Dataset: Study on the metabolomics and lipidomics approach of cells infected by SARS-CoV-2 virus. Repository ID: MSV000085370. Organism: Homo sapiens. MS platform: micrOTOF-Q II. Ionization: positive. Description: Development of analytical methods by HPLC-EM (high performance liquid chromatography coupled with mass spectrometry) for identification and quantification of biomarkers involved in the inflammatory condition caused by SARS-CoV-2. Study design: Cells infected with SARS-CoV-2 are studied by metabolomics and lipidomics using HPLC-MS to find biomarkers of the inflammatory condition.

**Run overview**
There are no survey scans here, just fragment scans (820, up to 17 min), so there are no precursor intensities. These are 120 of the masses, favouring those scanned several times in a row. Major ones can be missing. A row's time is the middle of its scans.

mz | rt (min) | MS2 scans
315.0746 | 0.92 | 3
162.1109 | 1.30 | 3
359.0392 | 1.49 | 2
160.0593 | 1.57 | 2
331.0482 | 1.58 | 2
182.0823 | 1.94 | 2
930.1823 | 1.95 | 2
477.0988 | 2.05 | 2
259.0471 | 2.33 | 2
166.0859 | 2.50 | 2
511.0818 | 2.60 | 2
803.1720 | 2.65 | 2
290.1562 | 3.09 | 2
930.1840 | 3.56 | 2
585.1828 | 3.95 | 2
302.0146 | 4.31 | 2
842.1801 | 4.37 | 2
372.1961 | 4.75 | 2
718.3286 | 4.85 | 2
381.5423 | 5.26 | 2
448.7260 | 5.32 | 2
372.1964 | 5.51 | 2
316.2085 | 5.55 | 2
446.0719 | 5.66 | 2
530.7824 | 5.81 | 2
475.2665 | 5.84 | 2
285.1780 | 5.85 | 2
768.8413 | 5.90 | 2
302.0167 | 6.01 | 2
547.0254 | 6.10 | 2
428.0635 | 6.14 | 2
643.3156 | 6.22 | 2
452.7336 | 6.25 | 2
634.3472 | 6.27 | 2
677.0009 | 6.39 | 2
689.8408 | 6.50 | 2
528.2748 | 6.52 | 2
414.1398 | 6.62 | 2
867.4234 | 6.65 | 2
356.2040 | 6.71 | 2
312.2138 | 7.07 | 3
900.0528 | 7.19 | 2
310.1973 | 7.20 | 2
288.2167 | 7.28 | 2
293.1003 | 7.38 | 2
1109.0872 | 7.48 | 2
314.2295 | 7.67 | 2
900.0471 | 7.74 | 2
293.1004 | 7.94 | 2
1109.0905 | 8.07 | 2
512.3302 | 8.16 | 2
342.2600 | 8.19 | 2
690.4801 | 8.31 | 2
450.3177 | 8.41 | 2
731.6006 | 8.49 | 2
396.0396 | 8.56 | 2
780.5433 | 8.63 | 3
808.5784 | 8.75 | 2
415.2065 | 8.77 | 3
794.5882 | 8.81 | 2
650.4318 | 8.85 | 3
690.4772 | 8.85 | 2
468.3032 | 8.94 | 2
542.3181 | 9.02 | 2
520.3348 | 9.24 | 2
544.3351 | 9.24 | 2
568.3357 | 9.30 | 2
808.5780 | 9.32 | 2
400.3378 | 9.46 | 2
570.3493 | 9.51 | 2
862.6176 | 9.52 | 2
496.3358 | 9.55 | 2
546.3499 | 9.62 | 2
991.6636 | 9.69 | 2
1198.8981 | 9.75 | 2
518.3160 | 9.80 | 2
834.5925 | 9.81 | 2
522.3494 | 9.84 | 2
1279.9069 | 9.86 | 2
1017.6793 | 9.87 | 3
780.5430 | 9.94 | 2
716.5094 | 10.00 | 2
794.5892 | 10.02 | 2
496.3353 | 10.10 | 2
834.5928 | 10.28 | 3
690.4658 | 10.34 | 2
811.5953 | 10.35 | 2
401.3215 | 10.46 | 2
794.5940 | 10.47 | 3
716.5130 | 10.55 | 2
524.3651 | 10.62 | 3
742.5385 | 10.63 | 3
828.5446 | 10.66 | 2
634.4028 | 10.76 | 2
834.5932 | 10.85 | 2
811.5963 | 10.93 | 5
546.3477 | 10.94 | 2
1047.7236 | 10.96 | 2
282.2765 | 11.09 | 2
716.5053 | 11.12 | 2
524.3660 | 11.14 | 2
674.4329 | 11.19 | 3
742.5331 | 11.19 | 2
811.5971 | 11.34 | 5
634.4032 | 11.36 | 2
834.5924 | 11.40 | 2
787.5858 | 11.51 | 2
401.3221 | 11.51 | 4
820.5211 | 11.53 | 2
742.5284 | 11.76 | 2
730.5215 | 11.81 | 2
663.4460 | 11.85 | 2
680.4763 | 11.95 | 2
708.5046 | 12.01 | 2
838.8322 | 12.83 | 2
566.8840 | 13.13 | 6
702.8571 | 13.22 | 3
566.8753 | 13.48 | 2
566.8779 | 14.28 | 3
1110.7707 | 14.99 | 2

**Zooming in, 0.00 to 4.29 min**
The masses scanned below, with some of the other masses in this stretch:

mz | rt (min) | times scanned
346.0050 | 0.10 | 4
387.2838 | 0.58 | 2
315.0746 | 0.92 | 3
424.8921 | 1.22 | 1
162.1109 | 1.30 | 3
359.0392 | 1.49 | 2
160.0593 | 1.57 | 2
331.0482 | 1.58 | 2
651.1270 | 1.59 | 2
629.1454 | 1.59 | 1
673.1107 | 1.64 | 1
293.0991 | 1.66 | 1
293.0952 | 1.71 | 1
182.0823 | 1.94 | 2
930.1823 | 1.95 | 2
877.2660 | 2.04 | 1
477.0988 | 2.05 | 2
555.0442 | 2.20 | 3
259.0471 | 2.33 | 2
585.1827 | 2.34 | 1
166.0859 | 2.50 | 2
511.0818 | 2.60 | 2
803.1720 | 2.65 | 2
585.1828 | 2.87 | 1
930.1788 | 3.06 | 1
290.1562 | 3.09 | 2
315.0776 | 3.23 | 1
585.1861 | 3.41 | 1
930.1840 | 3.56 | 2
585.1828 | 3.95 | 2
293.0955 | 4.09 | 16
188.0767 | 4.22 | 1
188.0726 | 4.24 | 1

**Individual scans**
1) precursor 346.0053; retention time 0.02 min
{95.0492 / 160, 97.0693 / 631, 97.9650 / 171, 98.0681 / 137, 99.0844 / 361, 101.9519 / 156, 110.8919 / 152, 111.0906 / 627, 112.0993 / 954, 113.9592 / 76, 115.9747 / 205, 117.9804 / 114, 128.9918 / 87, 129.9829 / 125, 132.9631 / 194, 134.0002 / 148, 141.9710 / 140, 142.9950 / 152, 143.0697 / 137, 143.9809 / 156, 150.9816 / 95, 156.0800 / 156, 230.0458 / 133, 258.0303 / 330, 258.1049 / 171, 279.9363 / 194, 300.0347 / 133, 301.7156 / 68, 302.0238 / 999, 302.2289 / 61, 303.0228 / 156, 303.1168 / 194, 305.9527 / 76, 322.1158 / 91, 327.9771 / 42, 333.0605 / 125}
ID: Small ions: 143.0697 C7H11O3+, 111.0906 C6H11N2+, 95.0492 C6H7O+. No confident formula. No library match.

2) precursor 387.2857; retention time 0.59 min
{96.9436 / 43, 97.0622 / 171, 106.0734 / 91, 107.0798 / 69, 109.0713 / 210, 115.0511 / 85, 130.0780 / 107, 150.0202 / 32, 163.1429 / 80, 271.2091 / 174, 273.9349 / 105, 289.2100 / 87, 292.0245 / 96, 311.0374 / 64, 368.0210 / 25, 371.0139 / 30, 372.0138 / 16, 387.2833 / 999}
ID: Small ions: 163.1429 C7H19N2O2+, 107.0798 C3H11N2O2+. No confident formula. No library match.

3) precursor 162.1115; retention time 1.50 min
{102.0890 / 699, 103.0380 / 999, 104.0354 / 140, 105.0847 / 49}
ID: Tentative composition C7H16NO3+. This scan alone may not settle the call.
Annotated peaks: 103.0380 C4H7O3+

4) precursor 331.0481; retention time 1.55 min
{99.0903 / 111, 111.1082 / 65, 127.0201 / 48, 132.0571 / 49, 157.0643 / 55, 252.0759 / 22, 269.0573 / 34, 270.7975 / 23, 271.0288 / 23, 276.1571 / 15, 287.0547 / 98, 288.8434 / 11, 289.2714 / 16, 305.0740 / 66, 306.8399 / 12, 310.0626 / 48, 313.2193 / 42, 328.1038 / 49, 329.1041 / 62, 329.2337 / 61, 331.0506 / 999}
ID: Neutral losses: C2H4O2 to 271.0288. Small ions: 99.0903 C5H11N2+. No confident formula. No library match.

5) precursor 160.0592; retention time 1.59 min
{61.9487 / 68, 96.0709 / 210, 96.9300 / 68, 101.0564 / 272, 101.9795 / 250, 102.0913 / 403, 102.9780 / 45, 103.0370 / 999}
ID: Tentative composition C6H10NO4+. This scan alone may not settle the call. Some main peaks are unassigned, so the spectrum may be mixed.

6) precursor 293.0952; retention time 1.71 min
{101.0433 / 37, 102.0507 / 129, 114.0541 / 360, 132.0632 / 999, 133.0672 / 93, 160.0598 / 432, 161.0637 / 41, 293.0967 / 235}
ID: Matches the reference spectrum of EDTA. Formula C10H16N2O8, ion [M+H]+, structure O=C(O)CN(CCN(CC(=O)O)CC(=O)O)CC(=O)O. Belongs to Carboxylic acids and derivatives.
Annotated peaks: 293.0967 precursor; 160.0598 C6H10NO4+ from *CCN(CC(=O)O)CC(=O)O; 114.0541 C5H8NO2+

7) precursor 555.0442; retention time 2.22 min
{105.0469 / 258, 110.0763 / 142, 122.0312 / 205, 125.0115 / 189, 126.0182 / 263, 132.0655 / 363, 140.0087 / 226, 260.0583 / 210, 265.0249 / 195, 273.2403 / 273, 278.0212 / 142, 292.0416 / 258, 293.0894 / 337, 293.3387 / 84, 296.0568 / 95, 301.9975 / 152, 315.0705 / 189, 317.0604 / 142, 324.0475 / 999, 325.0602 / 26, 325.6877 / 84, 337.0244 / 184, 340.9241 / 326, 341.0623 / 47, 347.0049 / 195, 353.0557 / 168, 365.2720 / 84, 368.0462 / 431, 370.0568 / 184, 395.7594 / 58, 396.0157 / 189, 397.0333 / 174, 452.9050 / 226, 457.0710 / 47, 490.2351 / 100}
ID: Small ions: 132.0655 C5H10NO3+, 126.0182 C5H4NO3+. No confident formula. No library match.

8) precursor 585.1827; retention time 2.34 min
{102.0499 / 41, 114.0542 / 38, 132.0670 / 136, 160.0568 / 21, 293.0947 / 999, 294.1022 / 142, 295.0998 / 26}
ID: The ion is C20H33N4O16+. Likely class: Carboxylic acids and derivatives.
Annotated peaks: 293.0947 C10H17N2O8+; 132.0670 C8H8N2+•

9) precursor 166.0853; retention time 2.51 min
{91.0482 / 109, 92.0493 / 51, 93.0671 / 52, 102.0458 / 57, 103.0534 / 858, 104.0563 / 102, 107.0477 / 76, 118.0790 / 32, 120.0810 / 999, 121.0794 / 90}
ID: C9H11NO2, seen as [M+H]+; assigned to Phenylalanine, NC(Cc1ccccc1)C(=O)O. Likely class: Carboxylic acids and derivatives.
Annotated peaks: 120.0810 C8H10N+ phenylalanine immonium; 107.0477 C7H7O+; 103.0534 C8H7+
Structure candidates for C9H11NO2 [M+H]+, most likely first: Phenylalanine, NC(Cc1ccccc1)C(=O)O 0.91; none of these 0.09

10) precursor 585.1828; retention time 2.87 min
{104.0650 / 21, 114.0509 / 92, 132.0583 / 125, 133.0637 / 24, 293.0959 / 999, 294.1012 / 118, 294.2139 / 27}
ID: The ion is C20H33N4O16+.
Annotated peaks: 293.0959 C10H17N2O8+

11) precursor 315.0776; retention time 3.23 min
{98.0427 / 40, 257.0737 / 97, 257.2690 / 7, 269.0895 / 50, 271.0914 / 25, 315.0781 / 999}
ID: The ion is C10H16N2NaO8+. This ion alone may not settle the call.

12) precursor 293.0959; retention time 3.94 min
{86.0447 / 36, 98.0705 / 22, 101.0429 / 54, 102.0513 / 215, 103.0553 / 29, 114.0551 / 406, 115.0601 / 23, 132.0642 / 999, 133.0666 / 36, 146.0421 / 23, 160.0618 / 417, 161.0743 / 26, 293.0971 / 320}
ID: C10H16N2O8, seen as [M+H]+; assigned to EDTA, O=C(O)CN(CCN(CC(=O)O)CC(=O)O)CC(=O)O. Likely class: Carboxylic acids and derivatives.
Annotated peaks: 293.0971 precursor; 160.0618 C9H8N2O+•; 132.0642 C5H10NO3+; 114.0551 C5H8NO2+
Structure candidates for C10H16N2O8 [M+H]+, most likely first: EDTA, O=C(O)CN(CCN(CC(=O)O)CC(=O)O)CC(=O)O 0.94; none of these 0.06

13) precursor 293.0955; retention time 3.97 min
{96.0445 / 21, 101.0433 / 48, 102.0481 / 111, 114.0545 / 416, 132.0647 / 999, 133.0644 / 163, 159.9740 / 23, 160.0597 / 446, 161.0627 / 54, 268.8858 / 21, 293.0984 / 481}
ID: C10H16N2O8, seen as [M+H]+; assigned to EDTA, O=C(O)CN(CCN(CC(=O)O)CC(=O)O)CC(=O)O. Likely class: Carboxylic acids and derivatives.
Annotated peaks: 293.0984 precursor; 160.0597 C6H10NO4+ from *CCN(CC(=O)O)CC(=O)O; 133.0644 C9H9O+; 132.0647 C5H10NO3+; 114.0545 C5H8NO2+
Structure candidates for C10H16N2O8 [M+H]+, most likely first: EDTA, O=C(O)CN(CCN(CC(=O)O)CC(=O)O)CC(=O)O 0.95; none of these 0.05

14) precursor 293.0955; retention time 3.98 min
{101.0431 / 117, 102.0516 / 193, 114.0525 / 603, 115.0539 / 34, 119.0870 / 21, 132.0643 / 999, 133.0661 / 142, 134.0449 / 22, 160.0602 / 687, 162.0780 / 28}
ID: C10H16N2O8, seen as [M+H]+; assigned to EDTA, O=C(O)CN(CCN(CC(=O)O)CC(=O)O)CC(=O)O. Likely class: Carboxylic acids and derivatives.
Annotated peaks: 160.0602 C6H10NO4+ from *CCN(CC(=O)O)CC(=O)O; 132.0643 C5H10NO3+
Structure candidates for C10H16N2O8 [M+H]+, most likely first: EDTA, O=C(O)CN(CCN(CC(=O)O)CC(=O)O)CC(=O)O 0.95; none of these 0.05

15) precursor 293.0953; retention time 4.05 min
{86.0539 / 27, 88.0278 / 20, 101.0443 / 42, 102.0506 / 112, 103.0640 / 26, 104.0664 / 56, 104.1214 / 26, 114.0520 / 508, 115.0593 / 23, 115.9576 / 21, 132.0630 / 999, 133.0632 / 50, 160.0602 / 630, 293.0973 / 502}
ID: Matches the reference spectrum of EDTA. Formula C10H16N2O8, ion [M+H]+, structure O=C(O)CN(CCN(CC(=O)O)CC(=O)O)CC(=O)O.
Annotated peaks: 293.0973 precursor; 160.0602 C6H10NO4+ from *CCN(CC(=O)O)CC(=O)O

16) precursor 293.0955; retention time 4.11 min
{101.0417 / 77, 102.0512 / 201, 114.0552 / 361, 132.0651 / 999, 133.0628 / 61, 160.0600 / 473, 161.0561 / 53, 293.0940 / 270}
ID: C10H16N2O8, seen as [M+H]+; assigned to EDTA, O=C(O)CN(CCN(CC(=O)O)CC(=O)O)CC(=O)O. Likely class: Carboxylic acids and derivatives.
Annotated peaks: 293.0940 precursor; 160.0600 C6H10NO4+ from *CCN(CC(=O)O)CC(=O)O; 132.0651 C5H10NO3+; 114.0552 C5H8NO2+
Structure candidates for C10H16N2O8 [M+H]+, most likely first: EDTA, O=C(O)CN(CCN(CC(=O)O)CC(=O)O)CC(=O)O 0.95; none of these 0.05

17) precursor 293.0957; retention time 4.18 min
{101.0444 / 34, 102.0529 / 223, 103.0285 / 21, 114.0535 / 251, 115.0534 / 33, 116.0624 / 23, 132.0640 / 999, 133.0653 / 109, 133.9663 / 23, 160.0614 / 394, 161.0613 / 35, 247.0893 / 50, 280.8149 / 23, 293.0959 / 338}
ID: C10H16N2O8, seen as [M+H]+; assigned to EDTA, O=C(O)CN(CCN(CC(=O)O)CC(=O)O)CC(=O)O.
Annotated peaks: 293.0959 precursor; 160.0614 C9H8N2O+•; 132.0640 C5H10NO3+; 114.0535 C5H8NO2+
Structure candidates for C10H16N2O8 [M+H]+, most likely first: EDTA, O=C(O)CN(CCN(CC(=O)O)CC(=O)O)CC(=O)O 0.94; none of these 0.06

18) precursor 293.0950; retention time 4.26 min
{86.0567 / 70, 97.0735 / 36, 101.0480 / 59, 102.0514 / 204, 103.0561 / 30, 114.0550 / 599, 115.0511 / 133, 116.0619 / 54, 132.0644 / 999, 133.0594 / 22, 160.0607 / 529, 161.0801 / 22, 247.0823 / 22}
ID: C10H16N2O8, seen as [M+H]+; assigned to EDTA, O=C(O)CN(CCN(CC(=O)O)CC(=O)O)CC(=O)O. Likely class: Carboxylic acids and derivatives.
Annotated peaks: 132.0644 C5H10NO3+; 114.0550 C5H8NO2+
Structure candidates for C10H16N2O8 [M+H]+, most likely first: EDTA, O=C(O)CN(CCN(CC(=O)O)CC(=O)O)CC(=O)O 0.93; none of these 0.07

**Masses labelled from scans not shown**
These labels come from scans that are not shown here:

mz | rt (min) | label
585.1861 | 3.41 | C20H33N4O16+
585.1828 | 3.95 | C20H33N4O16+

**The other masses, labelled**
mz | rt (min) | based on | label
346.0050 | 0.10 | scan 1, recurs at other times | unlabelled (perhaps background, or a peak's tail)
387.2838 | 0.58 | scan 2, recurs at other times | unlabelled (perhaps background, or a peak's tail)
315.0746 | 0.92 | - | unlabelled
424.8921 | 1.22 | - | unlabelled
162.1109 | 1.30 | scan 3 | tentatively C7H16NO3+
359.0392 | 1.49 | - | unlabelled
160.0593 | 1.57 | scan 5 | tentatively C6H10NO4+ (the spectrum may be mixed)
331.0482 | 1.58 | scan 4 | unlabelled
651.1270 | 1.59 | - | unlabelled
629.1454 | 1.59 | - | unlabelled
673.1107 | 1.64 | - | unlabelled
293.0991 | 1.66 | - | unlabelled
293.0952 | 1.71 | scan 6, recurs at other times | putatively EDTA, C10H16N2O8 [M+H]+, usually a lab contaminant (perhaps background, or a peak's tail)
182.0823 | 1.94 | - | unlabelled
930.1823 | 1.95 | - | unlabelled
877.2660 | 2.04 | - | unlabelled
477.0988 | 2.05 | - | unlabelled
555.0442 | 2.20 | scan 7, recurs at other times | unlabelled (perhaps background, or a peak's tail)
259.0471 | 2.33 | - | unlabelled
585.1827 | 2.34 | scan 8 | C20H33N4O16+
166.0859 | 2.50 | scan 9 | Phenylalanine, C9H11NO2 [M+H]+
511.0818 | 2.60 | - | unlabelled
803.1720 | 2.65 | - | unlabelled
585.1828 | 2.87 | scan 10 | C20H33N4O16+
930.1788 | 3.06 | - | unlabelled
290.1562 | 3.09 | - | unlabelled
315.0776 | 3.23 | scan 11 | probably C10H16N2NaO8+
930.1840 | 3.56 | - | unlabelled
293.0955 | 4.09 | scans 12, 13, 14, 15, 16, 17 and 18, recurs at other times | EDTA, C10H16N2O8 [M+H]+, usually a lab contaminant (perhaps background, or a peak's tail)
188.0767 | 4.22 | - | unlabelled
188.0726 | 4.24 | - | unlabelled